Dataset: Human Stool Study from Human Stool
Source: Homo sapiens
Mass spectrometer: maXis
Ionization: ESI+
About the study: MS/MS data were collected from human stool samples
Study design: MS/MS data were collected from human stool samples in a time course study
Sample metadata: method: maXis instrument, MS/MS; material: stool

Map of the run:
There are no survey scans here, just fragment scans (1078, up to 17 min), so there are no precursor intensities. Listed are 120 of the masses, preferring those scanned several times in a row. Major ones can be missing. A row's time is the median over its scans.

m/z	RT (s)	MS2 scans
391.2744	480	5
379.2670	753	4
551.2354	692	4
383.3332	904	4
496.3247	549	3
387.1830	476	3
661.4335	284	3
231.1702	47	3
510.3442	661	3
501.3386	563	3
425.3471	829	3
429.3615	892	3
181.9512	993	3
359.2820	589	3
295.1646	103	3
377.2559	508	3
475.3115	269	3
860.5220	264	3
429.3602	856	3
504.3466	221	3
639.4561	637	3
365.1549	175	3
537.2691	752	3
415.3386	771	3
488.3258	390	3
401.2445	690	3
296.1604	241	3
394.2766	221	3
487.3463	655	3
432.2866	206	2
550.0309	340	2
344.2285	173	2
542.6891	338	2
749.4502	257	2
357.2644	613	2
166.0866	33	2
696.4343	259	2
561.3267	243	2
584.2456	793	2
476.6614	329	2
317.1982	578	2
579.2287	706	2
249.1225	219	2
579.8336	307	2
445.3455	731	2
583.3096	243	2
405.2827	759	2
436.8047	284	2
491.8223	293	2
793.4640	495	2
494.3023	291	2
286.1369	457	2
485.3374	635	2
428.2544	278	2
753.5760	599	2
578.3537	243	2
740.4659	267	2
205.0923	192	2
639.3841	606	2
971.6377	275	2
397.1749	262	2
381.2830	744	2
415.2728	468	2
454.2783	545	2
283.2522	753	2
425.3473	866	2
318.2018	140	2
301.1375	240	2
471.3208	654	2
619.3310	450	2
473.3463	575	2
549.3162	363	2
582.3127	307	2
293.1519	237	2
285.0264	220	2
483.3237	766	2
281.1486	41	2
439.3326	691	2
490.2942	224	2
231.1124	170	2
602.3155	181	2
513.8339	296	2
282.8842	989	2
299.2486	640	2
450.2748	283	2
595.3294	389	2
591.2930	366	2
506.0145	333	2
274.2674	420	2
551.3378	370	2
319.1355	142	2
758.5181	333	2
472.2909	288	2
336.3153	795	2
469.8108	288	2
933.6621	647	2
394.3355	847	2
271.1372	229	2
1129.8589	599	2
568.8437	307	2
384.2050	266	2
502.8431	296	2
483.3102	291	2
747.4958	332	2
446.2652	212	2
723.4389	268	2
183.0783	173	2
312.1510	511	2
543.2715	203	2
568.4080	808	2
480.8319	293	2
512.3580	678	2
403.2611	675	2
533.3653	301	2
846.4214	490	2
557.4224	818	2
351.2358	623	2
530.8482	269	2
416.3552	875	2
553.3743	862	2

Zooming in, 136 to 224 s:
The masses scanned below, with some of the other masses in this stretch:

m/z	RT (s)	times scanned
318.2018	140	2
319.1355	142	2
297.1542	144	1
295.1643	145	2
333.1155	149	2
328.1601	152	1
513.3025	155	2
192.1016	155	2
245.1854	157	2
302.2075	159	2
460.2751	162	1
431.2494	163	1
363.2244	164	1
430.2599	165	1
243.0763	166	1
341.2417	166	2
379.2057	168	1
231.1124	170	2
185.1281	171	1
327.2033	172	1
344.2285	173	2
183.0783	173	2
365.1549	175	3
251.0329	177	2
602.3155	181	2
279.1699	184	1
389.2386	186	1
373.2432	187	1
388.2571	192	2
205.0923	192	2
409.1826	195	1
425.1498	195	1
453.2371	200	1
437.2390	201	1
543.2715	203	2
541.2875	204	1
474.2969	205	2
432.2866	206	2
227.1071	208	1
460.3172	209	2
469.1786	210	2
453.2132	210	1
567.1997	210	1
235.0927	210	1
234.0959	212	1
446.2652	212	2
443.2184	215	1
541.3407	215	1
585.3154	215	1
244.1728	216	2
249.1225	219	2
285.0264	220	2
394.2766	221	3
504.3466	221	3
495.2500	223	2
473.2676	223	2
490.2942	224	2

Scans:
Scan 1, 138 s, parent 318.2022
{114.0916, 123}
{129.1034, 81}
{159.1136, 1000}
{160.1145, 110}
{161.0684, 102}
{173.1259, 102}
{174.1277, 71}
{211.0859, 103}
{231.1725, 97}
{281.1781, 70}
Likely formula C14H27N3O5 ([M+H]+, ion C14H28N3O5+).
Assigned peaks: 114.0916 C6H12NO+; 129.1034 C6H13N2O+; 159.1136 C7H15N2O2+; 174.1277 C12H16N+
Structure candidates for C14H27N3O5 [M+H]+, most likely first: 0.05 Ser-Val-Leu, CC(C)CC(NC(=O)C(NC(=O)C(N)CO)C(C)C)C(=O)O; 0.04 Val-Ser-Ile, CCC(C)C(NC(=O)C(CO)NC(=O)C(N)C(C)C)C(=O)O; 0.04 Ser-Val-Ile, CCC(C)C(NC(=O)C(NC(=O)C(N)CO)C(C)C)C(=O)O; 0.87 not listed

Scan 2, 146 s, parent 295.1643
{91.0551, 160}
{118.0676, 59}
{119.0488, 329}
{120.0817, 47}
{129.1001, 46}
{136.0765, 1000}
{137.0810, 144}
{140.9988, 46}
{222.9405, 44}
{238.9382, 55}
Likely H-Tyr-Leu-OH, CC(C)CC(NC(=O)C(N)Cc1ccc(O)cc1)C(=O)O or a close isomer (C15H22N2O4, [M+H]+).
Assigned peaks: 91.0551 C7H7+; 119.0488 C8H7O+; 120.0817 C8H10N+; 136.0765 C8H10NO+
Structure candidates for C15H22N2O4 [M+H]+, most likely first: 0.38 H-Tyr-Leu-OH, CC(C)CC(NC(=O)C(N)Cc1ccc(O)cc1)C(=O)O; 0.09 H-Tyr-Ile-OH, CCC(C)C(NC(=O)C(N)Cc1ccc(O)cc1)C(=O)O; 0.53 not listed

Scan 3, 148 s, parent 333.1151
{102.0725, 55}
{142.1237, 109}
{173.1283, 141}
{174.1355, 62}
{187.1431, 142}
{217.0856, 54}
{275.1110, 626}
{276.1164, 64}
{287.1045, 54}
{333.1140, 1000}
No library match. Formula: undetermined.

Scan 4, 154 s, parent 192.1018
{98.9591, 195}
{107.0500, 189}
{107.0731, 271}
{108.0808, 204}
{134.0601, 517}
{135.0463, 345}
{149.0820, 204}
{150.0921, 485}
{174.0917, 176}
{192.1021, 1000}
Composition C11H14NO2+; not identified further.

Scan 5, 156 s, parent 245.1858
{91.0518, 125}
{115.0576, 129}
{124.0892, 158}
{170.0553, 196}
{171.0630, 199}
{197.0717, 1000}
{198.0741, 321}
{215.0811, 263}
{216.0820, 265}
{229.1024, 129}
Tentative composition C12H25N2O3+. This scan alone may not settle the call. Much of the strong signal is not assigned to this ion.

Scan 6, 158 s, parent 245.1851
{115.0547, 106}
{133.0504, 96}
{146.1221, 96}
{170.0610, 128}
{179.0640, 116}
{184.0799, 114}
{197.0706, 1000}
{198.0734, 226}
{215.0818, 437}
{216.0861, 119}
Tentative composition C12H25N2O3+. This scan alone may not settle the call. Much of the strong signal is not assigned to this ion.

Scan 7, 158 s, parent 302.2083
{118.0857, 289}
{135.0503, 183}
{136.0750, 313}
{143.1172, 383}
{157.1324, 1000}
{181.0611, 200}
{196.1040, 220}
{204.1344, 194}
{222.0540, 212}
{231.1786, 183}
Tentative composition C14H28N3O4+. This scan alone may not settle the call. Much of the strong signal is not assigned to this ion.

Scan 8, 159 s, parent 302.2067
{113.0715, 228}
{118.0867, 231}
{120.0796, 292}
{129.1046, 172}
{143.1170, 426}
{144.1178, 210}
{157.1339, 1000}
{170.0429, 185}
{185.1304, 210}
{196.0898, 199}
Tentative composition C14H28N3O4+. This scan alone may not settle the call. Much of the strong signal is not assigned to this ion.

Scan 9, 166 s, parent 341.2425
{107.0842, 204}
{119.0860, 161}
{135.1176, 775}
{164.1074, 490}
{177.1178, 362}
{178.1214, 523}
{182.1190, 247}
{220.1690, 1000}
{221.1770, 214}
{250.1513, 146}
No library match. Formula candidates: C18H33N2O4+ 0.86. The first would be C18H32N2O4 as [M+H]+. Assuming C18H33N2O4+: fragments: 220.1690 C14H22NO+, 182.1190 C10H16NO2+, 178.1214 C11H16NO+, 164.1074 C10H14NO+, 135.1176 C10H15+, 119.0860 C9H11+, 107.0842 C8H11+.

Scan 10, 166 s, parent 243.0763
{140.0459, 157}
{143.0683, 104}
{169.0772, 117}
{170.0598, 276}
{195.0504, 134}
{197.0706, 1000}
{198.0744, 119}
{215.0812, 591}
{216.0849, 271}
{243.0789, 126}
Likely formula C13H10N2O3 ([M+H]+, ion C13H11N2O3+).
Assigned peaks: 169.0772 C11H9N2+ (C2H2O3 lost); 170.0598 C11H8NO+ (C2H3NO2 lost); 197.0706 C12H9N2O+ (CH2O2 lost); 215.0812 C12H11N2O2+ (CO lost); 243.0789 C13H11N2O3+ precursor

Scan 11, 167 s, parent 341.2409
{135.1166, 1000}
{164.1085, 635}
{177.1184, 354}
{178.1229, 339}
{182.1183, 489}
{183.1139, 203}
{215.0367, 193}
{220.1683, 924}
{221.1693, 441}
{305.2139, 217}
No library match. Formula candidates: C18H33N2O4+ 0.09.

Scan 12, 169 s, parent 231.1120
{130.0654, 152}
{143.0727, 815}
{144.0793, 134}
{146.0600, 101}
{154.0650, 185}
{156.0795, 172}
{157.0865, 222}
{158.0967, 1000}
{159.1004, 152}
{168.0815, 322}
Level 2: Tetrahydroharman-3-carboxylic acid | C13H14N2O2 | [M+H]+ | CC1NC(C(=O)O)Cc2c1[nH]c1ccccc21. (Harmala alkaloids).
Assigned peaks: 130.0654 C9H8N+ indolylmethyl (quinolinium); 144.0793 C10H10N+ (C3H5NO2 lost); 146.0600 C9H8NO+ (C4H7NO lost); 154.0650 C11H8N+ (C2H7NO2 lost); 156.0795 C11H10N+ (C2H5NO2 lost); 158.0967 C11H12N+ (C2H3NO2 lost); 168.0815 C12H10N+ (CH5NO2 lost)

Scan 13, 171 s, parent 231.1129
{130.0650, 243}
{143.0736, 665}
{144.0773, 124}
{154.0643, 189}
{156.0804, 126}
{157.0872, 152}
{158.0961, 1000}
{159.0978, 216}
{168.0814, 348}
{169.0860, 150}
Level 3: C13H14N2O2 | [M+H]+ | Tetrahydroharman-3-carboxylic acid or isomer | CC1NC(C(=O)O)Cc2c1[nH]c1ccccc21.
Assigned peaks: 130.0650 C9H8N+; 154.0643 C11H8N+ (C2H7NO2 lost); 156.0804 C11H10N+ (C2H5NO2 lost); 158.0961 C11H12N+ (C2H3NO2 lost); 168.0814 C12H10N+ (CH5NO2 lost)

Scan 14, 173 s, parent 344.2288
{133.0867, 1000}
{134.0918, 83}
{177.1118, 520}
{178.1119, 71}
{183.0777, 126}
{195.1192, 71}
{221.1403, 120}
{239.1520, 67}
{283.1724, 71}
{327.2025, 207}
Tentatively heptaethylene glycol, OCCOCCOCCOCCOCCOCCOCCO (C14H30O8, [M+NH4]+). This scan alone may not settle the call.
Assigned peaks: 133.0867 C6H13O3+; 177.1118 C8H17O4+; 283.1724 C12H27O7+ (C2H7NO lost); 327.2025 C14H31O8+ (NH3 lost)
Structure candidates for C14H30O8 [M+NH4]+, most likely first: 0.54 heptaethylene glycol, OCCOCCOCCOCCOCCOCCOCCO; 0.46 not listed

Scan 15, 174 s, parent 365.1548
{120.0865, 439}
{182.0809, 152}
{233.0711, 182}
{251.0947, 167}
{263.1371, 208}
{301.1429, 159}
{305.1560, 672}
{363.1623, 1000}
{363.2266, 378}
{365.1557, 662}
Tentative composition C14H30KO8+. Another ion of the same compound would help confirm this. Much of the strong signal is not assigned to this ion.

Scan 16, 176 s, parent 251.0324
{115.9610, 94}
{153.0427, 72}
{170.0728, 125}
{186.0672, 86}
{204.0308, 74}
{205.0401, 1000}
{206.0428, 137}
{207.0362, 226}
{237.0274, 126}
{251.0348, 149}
Tentative composition C10H8ClN4O2+.

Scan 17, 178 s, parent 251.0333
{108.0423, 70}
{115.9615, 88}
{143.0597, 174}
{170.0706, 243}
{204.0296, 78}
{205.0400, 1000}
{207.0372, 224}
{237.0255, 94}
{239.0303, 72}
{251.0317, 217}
Tentative composition C10H8ClN4O2+.

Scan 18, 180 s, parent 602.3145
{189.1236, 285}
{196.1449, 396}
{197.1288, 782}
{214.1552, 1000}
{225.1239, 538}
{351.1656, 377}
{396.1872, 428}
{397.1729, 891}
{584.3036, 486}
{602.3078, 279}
Likely formula C25H43N7O10 ([M+H]+, ion C25H44N7O10+).
Assigned peaks: 189.1236 C8H17N2O3+; 196.1449 C10H18N3O+; 197.1288 C10H17N2O2+; 214.1552 C10H20N3O2+; 225.1239 C11H17N2O3+; 584.3036 C25H42N7O9+ (H2O lost); 602.3078 C25H44N7O10+ precursor

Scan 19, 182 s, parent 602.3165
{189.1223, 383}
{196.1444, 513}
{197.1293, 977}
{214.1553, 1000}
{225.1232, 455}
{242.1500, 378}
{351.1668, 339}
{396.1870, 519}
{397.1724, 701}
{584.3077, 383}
Likely formula C25H43N7O10 ([M+H]+, ion C25H44N7O10+). Class: Carboxylic acids and derivatives.
Assigned peaks: 189.1223 C8H17N2O3+; 196.1444 C10H18N3O+; 197.1293 C10H17N2O2+; 214.1553 C10H20N3O2+; 225.1232 C11H17N2O3+; 242.1500 C11H20N3O3+; 584.3077 C25H42N7O9+ (H2O lost)

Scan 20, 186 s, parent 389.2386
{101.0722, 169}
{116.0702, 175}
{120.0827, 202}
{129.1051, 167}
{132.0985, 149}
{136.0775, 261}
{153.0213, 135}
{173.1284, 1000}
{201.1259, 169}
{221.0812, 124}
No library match. Formula: undetermined. By mass alone: 116.0702 C5H10NO2+, 101.0722 C4H9N2O+.

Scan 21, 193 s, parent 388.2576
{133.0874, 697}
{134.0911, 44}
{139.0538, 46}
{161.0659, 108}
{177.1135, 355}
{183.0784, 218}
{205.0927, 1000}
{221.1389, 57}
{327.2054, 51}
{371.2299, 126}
Composition C16H38NO9+; not identified further. Class: Organooxygen compounds.
Assigned peaks: 133.0874 C6H13O3+; 139.0538 C11H7+; 177.1135 C8H17O4+; 183.0784 C13H11O+; 371.2299 C16H35O9+ (NH3 lost)

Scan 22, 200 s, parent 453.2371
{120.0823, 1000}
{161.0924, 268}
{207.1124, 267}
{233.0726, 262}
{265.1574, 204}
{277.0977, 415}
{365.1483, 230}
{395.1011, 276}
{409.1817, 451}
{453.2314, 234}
Tentative composition C21H33N4O7+. This scan alone may not settle the call.
Assigned peaks: 120.0823 C8H10N+; 161.0924 C6H13N2O3+; 207.1124 C11H15N2O2+; 233.0726 C15H9N2O+; 365.1483 C16H21N4O6+ (C5H12O lost); 453.2314 C21H33N4O7+ precursor
Structure candidates for C21H32N4O7 [M+H]+, most likely first: 0.10 CC(C)C(NC(=O)C(Cc1ccccc1)NC(=O)C(CO)NC(=O)C(N)C(C)O)C(=O)O (in silico); 0.90 not listed

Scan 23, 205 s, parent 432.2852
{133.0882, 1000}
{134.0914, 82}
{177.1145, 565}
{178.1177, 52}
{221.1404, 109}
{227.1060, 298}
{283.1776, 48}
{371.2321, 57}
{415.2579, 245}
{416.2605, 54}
Composition C18H42NO10+; not identified further. Class: Organooxygen compounds.
Assigned peaks: 221.1404 C10H21O5+; 227.1060 C15H15O2+; 415.2579 C18H39O10+ (NH3 lost)

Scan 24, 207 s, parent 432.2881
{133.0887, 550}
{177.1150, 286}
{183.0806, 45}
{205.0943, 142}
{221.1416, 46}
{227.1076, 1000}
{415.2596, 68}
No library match. Formula candidates: C21H42N3O4S+ 0.60. The first would be C21H41N3O4S as [M+H]+.

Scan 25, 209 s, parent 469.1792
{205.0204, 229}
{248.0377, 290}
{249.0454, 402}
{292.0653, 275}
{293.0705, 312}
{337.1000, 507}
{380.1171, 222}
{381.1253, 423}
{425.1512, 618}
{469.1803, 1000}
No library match. Formula candidates: C25H29N2O5S+ 0.11.

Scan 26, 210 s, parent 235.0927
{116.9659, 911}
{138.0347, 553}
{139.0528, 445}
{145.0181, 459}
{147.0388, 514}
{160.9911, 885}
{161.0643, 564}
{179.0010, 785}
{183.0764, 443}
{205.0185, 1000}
Likely iron adduct ion: FeC11H19N2+. This scan alone may not settle the call.

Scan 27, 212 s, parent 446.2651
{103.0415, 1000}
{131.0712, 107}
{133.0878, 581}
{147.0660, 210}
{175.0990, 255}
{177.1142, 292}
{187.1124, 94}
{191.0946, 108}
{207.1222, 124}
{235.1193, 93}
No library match. Formula candidates: C24H36N3O5+ 0.60. The first would be C24H35N3O5 as [M+H]+. Assuming C24H36N3O5+: fragments: 207.1222 C9H19O5+, 187.1124 C13H15O+, 147.0660 C6H11O4+, 131.0712 C6H11O3+.

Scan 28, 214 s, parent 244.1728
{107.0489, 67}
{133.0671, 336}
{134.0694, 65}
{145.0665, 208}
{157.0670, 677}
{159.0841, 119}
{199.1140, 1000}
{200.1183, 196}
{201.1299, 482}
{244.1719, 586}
Composition C16H22NO+; not identified further. Class: Morphinans.
Assigned peaks: 107.0489 C7H7O+; 145.0665 C10H9O+ (C6H13N lost); 199.1140 C14H15O+ (C2H7N lost); 201.1299 C14H17O+ (C2H5N lost); 244.1719 C16H22NO+ precursor

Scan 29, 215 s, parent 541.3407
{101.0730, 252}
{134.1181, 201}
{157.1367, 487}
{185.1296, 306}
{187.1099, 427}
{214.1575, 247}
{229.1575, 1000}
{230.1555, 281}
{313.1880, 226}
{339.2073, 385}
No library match. Formula: undetermined. By mass alone: 134.1181 C6H16NO2+.

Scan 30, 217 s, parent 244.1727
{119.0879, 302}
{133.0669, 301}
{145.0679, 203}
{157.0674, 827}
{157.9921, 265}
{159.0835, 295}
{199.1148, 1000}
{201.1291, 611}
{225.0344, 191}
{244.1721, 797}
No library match. Formula candidates: C13H26NOS+ 0.35. Precursor loses C2H7N to 199.1148.

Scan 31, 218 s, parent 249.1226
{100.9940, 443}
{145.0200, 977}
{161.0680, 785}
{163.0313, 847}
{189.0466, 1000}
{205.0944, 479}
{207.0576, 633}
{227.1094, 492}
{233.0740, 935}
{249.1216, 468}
Tentative composition C16H18NaO+. Another ion of the same compound would help confirm this. Much of the strong signal is not assigned to this ion.

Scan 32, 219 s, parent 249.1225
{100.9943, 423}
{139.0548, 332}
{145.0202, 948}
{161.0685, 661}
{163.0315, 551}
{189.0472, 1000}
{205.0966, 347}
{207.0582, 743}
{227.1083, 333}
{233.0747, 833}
Likely calcium adduct ion: CaC10H24NOCl+.

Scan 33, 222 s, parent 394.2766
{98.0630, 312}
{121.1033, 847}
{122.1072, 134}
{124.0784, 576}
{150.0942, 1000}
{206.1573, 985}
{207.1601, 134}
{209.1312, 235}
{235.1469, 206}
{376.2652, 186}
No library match. Formula: undetermined. Precursor loses H2O to 376.2652.

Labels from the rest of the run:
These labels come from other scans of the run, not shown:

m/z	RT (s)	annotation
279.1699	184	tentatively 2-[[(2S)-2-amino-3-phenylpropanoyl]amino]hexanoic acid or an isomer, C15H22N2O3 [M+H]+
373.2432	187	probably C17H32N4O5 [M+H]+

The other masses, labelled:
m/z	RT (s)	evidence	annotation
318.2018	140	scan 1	probably C14H27N3O5 [M+H]+
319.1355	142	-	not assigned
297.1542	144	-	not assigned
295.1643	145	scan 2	likely H-Tyr-Leu-OH or an isomer, C15H22N2O4 [M+H]+
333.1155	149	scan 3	not assigned
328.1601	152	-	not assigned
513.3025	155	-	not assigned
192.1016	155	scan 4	probably C11H14NO2+
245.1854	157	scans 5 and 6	tentatively C12H25N2O3+ (the spectrum may be mixed)
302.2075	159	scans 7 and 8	tentatively C14H28N3O4+ (the spectrum may be mixed)
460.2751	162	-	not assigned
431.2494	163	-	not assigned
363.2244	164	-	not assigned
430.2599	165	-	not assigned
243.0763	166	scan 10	probably C13H10N2O3 [M+H]+
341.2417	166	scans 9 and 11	not assigned
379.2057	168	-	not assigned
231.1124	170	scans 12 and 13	putatively Tetrahydroharman-3-carboxylic acid, C13H14N2O2 [M+H]+
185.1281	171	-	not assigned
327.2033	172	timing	probably [M+H]+ of the molecule that gives 344.2285 (tentatively heptaethylene glycol), usually a lab contaminant
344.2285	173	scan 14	tentatively heptaethylene glycol, C14H30O8 [M+NH4]+, usually a lab contaminant
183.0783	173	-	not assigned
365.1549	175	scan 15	tentatively C14H30KO8+ (the spectrum may be mixed)
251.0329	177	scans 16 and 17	tentatively C10H8ClN4O2+
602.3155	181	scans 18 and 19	probably C25H43N7O10 [M+H]+
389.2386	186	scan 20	not assigned
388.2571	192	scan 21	C16H38NO9+
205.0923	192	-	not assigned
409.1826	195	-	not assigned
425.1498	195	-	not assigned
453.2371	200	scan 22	tentatively C21H33N4O7+
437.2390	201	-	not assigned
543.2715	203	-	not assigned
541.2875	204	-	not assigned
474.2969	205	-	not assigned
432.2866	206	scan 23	C18H42NO10+
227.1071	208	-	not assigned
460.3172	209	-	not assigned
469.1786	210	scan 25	not assigned
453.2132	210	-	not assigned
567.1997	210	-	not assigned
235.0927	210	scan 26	probably an iron adduct ion
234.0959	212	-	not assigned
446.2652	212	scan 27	not assigned
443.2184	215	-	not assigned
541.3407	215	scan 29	not assigned
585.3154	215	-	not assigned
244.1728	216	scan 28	C16H22NO+
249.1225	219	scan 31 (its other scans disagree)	tentatively C16H18NaO+ (the spectrum may be mixed)
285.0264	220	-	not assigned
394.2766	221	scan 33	not assigned
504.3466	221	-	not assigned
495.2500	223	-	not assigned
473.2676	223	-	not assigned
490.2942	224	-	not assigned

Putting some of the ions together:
- At 173 s, 2 masses probably come from one molecule, tentatively heptaethylene glycol (C14H30O8), usually a lab contaminant: 344.2285 [M+NH4]+ and 327.2033 [M+H]+.